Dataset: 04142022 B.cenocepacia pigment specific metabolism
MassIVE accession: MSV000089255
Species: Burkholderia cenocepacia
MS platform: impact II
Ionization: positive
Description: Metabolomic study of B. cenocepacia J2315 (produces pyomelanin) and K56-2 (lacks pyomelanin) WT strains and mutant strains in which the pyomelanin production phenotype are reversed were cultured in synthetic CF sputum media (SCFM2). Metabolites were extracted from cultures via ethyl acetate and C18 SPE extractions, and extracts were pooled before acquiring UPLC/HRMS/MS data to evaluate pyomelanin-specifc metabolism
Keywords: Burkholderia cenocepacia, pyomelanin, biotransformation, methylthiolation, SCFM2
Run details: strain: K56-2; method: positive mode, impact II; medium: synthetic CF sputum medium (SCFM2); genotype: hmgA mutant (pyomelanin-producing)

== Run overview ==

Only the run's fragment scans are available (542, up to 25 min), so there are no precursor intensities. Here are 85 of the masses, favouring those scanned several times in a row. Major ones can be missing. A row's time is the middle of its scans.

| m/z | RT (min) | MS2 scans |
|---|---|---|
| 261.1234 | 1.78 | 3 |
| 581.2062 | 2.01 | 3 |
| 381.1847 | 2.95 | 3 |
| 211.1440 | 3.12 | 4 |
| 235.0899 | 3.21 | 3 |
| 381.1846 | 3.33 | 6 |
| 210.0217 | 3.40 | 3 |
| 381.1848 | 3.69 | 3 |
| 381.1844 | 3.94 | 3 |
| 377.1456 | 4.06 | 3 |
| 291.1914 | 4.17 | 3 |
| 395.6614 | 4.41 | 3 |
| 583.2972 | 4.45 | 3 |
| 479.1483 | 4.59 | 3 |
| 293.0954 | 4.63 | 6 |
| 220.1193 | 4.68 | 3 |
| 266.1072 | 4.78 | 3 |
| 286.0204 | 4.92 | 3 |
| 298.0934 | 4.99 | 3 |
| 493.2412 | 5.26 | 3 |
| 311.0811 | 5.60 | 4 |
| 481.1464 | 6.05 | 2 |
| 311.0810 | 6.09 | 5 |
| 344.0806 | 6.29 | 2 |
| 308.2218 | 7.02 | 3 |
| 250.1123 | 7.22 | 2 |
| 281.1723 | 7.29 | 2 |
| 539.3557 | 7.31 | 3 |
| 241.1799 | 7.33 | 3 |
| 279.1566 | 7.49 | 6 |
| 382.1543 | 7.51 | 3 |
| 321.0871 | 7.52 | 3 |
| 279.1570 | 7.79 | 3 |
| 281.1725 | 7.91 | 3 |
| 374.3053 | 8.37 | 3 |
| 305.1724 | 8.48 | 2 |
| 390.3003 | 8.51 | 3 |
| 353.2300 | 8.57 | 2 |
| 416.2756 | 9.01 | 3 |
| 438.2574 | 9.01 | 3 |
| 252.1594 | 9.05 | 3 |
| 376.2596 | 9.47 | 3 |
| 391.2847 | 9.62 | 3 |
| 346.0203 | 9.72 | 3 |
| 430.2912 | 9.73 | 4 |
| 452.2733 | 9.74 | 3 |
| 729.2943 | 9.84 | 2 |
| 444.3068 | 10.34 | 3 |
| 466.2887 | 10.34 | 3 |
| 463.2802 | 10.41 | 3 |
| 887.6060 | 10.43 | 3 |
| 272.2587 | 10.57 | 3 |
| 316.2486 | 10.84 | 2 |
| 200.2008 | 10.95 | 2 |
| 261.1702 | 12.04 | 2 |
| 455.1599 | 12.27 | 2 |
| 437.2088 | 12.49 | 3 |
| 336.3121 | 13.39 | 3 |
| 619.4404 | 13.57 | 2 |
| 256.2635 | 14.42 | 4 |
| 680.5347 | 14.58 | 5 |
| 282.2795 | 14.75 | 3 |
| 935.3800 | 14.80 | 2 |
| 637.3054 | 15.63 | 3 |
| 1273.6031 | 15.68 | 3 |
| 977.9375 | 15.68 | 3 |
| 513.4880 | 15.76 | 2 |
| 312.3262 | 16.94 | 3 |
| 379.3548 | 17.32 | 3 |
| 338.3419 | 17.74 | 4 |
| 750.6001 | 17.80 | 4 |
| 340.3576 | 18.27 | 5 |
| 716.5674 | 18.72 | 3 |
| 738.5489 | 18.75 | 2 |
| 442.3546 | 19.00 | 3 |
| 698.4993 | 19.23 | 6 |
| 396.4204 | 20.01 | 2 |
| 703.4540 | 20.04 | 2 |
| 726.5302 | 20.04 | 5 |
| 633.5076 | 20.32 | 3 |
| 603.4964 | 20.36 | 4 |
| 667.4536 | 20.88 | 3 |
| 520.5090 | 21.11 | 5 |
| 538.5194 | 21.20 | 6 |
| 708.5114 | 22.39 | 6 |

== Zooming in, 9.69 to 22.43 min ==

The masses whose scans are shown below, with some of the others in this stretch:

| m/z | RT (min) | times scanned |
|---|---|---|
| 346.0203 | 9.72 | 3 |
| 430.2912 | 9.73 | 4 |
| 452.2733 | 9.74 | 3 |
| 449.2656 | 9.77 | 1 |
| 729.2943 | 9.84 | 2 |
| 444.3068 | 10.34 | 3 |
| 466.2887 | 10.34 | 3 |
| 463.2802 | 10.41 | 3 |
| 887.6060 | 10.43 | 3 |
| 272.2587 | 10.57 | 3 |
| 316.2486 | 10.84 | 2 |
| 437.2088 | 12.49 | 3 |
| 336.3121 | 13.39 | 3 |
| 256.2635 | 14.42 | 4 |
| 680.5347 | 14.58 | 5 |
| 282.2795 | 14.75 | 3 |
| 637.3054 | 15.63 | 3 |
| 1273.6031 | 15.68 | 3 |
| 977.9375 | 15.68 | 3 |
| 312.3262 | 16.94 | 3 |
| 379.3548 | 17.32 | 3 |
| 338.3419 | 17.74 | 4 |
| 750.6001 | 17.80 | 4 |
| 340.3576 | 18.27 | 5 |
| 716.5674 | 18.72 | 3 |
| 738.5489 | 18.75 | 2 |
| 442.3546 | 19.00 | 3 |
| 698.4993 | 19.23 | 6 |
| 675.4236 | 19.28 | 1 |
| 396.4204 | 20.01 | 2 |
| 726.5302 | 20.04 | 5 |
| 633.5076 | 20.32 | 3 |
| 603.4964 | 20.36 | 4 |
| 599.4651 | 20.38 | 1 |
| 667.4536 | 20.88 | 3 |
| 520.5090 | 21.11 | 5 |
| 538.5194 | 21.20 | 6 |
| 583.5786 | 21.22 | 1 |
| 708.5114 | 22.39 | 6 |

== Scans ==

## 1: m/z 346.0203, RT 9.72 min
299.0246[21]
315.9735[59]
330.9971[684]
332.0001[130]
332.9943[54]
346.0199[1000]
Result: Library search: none. Candidate ion formulas, none certain: C16H12NO4S2+ 0.14.

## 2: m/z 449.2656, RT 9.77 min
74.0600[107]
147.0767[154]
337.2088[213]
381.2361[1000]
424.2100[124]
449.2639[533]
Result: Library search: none. No formula scored well. Fragments with one fitting formula: 147.0767 C5H11N2O3+, 74.0600 C3H8NO+.

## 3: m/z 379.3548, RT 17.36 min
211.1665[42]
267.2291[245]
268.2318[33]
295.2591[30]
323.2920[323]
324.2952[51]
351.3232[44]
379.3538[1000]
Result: Ion C21H43N6+, likely [M+H]+ of C21H42N6; structure open. Confidence 0.86.
Structure candidates for C21H42N6 [M+H]+, most likely first:
- CCCCN(CC)c1nc(N(CC)CC)nc(N(CCCC)CCCC)n1 (in silico): 17%
- CCCCN(CCCC)c1nc(N(CC)CC)nc(N(CCC)CCC)n1: 7%
- something else: 76%
Peaks:
- 211.1665: C9H19N6+ (C12H24 lost)
- 267.2291: C13H27N6+ (C8H16 lost)
- 323.2920: C17H35N6+ (C4H8 lost)
- 351.3232: C19H39N6+ (C2H4 lost)
- 379.3538: precursor

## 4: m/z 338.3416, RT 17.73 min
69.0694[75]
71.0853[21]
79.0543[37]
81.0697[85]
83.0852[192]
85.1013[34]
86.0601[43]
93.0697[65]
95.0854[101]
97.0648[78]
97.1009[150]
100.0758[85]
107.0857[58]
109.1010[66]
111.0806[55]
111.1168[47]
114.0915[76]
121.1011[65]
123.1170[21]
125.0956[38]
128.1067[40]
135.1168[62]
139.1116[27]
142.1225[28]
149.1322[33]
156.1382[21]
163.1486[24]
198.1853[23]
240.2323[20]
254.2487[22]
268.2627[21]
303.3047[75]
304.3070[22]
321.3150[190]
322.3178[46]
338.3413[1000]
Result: Ion C22H44NO+, likely [M+H]+ of C22H43NO; structure open. Confidence 0.96. Likely class: Fatty Acyls.
Peaks:
- 69.0694: C5H9+
- 71.0853: C5H11+
- 79.0543: C6H7+
- 81.0697: C6H9+
- 83.0852: C6H11+
- 85.1013: C6H13+
- 86.0601: C4H8NO+
- 93.0697: C7H9+
- 95.0854: C7H11+
- 97.0648: C6H9O+
- 97.1009: C7H13+
- 100.0758: C5H10NO+
- 107.0857: C8H11+
- 109.1010: C8H13+
- 111.0806: C7H11O+
- 111.1168: C8H15+
- 114.0915: C6H12NO+
- 121.1011: C9H13+
- 123.1170: C9H15+
- 125.0956: C8H13O+
- 128.1067: C7H14NO+
- 135.1168: C10H15+
- 139.1116: C9H15O+ (C13H29N lost)
- 142.1225: C8H16NO+ (C14H28 lost)
- 149.1322: C11H17+
- 156.1382: C9H18NO+ (C13H26 lost)
- 163.1486: C12H19+
- 198.1853: C12H24NO+ (C10H20 lost)
- 240.2323: C15H30NO+ (C7H14 lost)
- 268.2627: C17H34NO+ (C5H10 lost)
- 303.3047: C22H39+ (H2O + NH3 lost)
- 321.3150: C22H41O+ (NH3 lost)
- 338.3413: precursor

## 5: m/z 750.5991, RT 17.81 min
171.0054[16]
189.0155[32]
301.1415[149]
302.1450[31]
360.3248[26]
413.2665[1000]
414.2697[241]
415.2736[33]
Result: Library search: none. Candidate ion formulas, none certain: C41H85NO8P+ 0.20.

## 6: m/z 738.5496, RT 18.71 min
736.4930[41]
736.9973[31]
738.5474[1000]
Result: Composition C40H77NNaO9+; not identified further. This ion alone may not settle the call.

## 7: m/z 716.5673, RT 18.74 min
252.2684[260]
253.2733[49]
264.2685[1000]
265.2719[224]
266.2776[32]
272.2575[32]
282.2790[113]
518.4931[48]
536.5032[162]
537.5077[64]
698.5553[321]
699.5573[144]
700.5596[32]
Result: Level 3: C40H77NO9 | [M+H]+ | HexCer 34:1;O3 or isomer. (hexosylceramide).
Peaks:
- 252.2684: C17H34N+
- 264.2685: C18H34N+
- 272.2575: C16H34NO2+
- 282.2790: C18H36NO+
- 536.5032: C34H66NO3+ (C6H12O6 lost)
- 698.5553: C40H76NO8+ (H2O lost)

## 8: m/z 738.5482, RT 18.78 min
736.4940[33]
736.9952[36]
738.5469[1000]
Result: Elutes with scan 7, and together they fit one molecule, C40H77NO9, as [M+H]+ there and [M+Na]+ here. The ion is then C40H77NNaO9+.

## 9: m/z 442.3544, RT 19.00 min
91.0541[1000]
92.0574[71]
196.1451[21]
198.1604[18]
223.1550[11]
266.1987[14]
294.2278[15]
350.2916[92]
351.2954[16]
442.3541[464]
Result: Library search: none. No formula scored well. Fragments with one fitting formula: 91.0541 C7H7+.

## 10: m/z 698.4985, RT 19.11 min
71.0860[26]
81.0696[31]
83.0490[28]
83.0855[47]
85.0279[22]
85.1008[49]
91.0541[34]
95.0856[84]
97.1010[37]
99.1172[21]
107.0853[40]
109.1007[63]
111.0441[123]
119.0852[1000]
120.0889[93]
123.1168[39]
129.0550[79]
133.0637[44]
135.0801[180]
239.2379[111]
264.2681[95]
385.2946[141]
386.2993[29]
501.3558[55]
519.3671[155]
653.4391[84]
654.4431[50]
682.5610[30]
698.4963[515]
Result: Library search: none. Candidate ion formulas, none certain: C42H68NO7+ 0.54. Top candidate: [M+H]+ of C42H67NO7. Under C42H68NO7+: fragment formulas: 653.4391 C40H61O7+, 519.3671 C31H51O6+, 501.3558 C31H49O5+, 385.2946 C22H41O5+, 264.2681 C18H34N+, 135.0801 C9H11O+, 133.0637 C9H9O+, 129.0550 C6H9O3+, 119.0852 C9H11+, 111.0441 C6H7O2+, 109.1007 C8H13+, 107.0853 C8H11+, 95.0856 C7H11+, 85.1008 C6H13+, 83.0855 C6H11+.

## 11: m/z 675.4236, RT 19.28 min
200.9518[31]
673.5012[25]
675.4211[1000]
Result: Ion formula probably C40H60NaO7+. This ion alone may not settle the call.

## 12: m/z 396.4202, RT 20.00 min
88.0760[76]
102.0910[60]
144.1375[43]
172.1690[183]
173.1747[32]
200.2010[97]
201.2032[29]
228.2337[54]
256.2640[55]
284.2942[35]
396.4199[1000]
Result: Tentatively N-octyloctadecanamide, CCCCCCCCCCCCCCCCCC(=O)NCCCCCCCC or a related isomer (C26H53NO, [M+H]+). Confidence 0.52. Likely class: Fatty Acyls.
Structure candidates for C26H53NO [M+H]+, most likely first:
- N-octyloctadecanamide, CCCCCCCCCCCCCCCCCC(=O)NCCCCCCCC: 13%
- N-hexadecyldecanamide, CCCCCCCCCCCCCCCCNC(=O)CCCCCCCCC: 12%
- 16-methyl-N-octylheptadecanamide, CCCCCCCCNC(=O)CCCCCCCCCCCCCCC(C)C: 7%
- N,N-dioctyldecanamide, CCCCCCCCCC(=O)N(CCCCCCCC)CCCCCCCC: 4%
- something else: 64%
Peaks:
- 88.0760: C4H10NO+
- 102.0910: C5H12NO+
- 144.1375: C8H18NO+
- 172.1690: C10H22NO+
- 200.2010: C12H26NO+ (C14H28 lost)
- 256.2640: C16H34NO+ (C10H20 lost)
- 284.2942: C18H38NO+ (C8H16 lost)
- 396.4199: precursor

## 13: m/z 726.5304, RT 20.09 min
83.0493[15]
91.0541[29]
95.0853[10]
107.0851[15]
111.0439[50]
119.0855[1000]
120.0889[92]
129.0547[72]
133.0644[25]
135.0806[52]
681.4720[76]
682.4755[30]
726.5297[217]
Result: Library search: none. Candidate ion formulas, none certain: C44H72NO7+ 0.79. Top candidate: [M+H]+ of C44H71NO7. Under C44H72NO7+: peaks explained: 681.4720 C42H65O7+, 135.0806 C9H11O+, 129.0547 C6H9O3+, 119.0855 C9H11+, 111.0439 C6H7O2+.

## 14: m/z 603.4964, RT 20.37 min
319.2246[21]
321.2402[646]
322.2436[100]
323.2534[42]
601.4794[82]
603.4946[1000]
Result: Ion C36H68NaO5+, likely [M+Na]+ of C36H68O5; structure open. Confidence 0.86.
Structure candidates for C36H68O5 [M+Na]+, most likely first:
- 12-[(Z,12R)-12-hydroxyoctadec-9-enoyl]oxyoctadecanoic acid, CCCCCCC(O)CC=CCCCCCCCC(=O)OC(CCCCCC)CCCCCCCCCCC(=O)O: 25%
- [(Z,12R)-12-hydroxyoctadec-9-enoyl] 12-hydroxyoctadecanoate, CCCCCCC(O)CC=CCCCCCCCC(=O)OC(=O)CCCCCCCCCCC(O)CCCCCC: 7%
- something else: 68%
Peaks:
- 321.2402: C18H34NaO3+
- 603.4946: precursor

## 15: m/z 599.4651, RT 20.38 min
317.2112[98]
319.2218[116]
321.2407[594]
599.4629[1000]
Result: Ion formula probably C36H64NaO5+. Confidence 0.73.
Peaks:
- 317.2112: C20H29O3+
- 321.2407: C18H34NaO3+
- 599.4629: precursor

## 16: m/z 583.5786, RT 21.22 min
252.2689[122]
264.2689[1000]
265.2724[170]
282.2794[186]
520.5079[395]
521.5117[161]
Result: Tentatively the lipid Cer 36:1;O2 (C36H71NO3, [M+NH4]+). Confidence 0.61.
Peaks:
- 252.2689: C17H34N+
- 264.2689: C18H34N+
- 282.2794: C18H36NO+
- 520.5079: C34H66NO2+

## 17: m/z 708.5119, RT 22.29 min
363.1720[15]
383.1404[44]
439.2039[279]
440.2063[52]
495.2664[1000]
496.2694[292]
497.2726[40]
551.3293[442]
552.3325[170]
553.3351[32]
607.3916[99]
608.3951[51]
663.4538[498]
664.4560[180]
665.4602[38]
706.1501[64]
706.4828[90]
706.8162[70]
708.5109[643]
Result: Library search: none. Candidate ion formulas, none certain: C44H71NO4P+ 0.15. Mass differences fit C2H7N to 663.4538.

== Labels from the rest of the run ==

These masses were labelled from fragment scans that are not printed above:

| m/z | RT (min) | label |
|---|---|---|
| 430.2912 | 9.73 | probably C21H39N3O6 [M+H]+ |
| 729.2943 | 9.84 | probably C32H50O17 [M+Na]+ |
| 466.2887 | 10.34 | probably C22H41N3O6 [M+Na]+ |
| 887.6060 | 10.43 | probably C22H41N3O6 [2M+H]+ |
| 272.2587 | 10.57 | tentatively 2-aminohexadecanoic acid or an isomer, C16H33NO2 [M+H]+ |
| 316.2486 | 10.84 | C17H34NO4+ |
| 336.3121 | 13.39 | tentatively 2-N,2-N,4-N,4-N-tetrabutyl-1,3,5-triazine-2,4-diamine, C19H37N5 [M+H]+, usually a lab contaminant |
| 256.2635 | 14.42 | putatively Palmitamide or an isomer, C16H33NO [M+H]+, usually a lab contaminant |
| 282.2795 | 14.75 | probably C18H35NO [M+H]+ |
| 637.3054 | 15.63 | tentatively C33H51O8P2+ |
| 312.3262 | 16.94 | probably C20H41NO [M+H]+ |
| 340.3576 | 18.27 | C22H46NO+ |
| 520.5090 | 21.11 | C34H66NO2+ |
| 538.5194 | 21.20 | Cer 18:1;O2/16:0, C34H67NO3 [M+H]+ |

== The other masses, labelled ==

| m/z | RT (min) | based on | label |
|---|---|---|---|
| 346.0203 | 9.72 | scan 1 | unlabelled |
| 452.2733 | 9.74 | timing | probably [M+Na]+ of the molecule that gives 430.2912 (C21H39N3O6) |
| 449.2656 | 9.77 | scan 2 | unlabelled |
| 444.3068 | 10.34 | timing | probably [M+H]+ of the molecule that gives 466.2887 (C22H41N3O6) |
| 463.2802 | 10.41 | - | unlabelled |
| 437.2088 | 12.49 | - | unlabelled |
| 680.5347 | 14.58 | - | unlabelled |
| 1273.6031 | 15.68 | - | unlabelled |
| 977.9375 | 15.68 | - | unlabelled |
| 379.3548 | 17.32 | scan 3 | probably C21H42N6 [M+H]+ |
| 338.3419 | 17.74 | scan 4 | probably C22H43NO [M+H]+ |
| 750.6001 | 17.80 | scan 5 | unlabelled |
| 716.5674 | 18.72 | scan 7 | tentatively HexCer 34:1;O3 or an isomer, C40H77NO9 [M+H]+ |
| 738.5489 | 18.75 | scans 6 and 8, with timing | probably [M+Na]+ of the molecule that gives 716.5674 (tentatively HexCer 34:1;O3 or an isomer) |
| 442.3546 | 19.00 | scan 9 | unlabelled |
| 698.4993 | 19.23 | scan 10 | unlabelled |
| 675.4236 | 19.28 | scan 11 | tentatively C40H60NaO7+ |
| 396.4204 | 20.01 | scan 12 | tentatively N-octyloctadecanamide or an isomer, C26H53NO [M+H]+, usually a lab contaminant |
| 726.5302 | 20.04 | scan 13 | unlabelled |
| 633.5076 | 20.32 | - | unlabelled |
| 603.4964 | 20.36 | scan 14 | probably C36H68O5 [M+Na]+ |
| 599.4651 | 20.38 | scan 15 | tentatively C36H64NaO5+ |
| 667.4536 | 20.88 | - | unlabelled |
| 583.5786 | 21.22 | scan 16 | tentatively Cer 36:1;O2, C36H71NO3 [M+NH4]+ |
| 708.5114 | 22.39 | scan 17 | unlabelled |

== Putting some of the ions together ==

- At 9.73 min, 2 masses probably come from one molecule, C21H39N3O6: 430.2912 [M+H]+ and 452.2733 [M+Na]+.
- At 10.34 min, 2 masses probably come from one molecule, C22H41N3O6: 466.2887 [M+Na]+ and 444.3068 [M+H]+.
- At 18.72 min, 2 masses probably come from one molecule, tentatively HexCer 34:1;O3 or an isomer (C40H77NO9): 716.5674 [M+H]+ and 738.5489 [M+Na]+.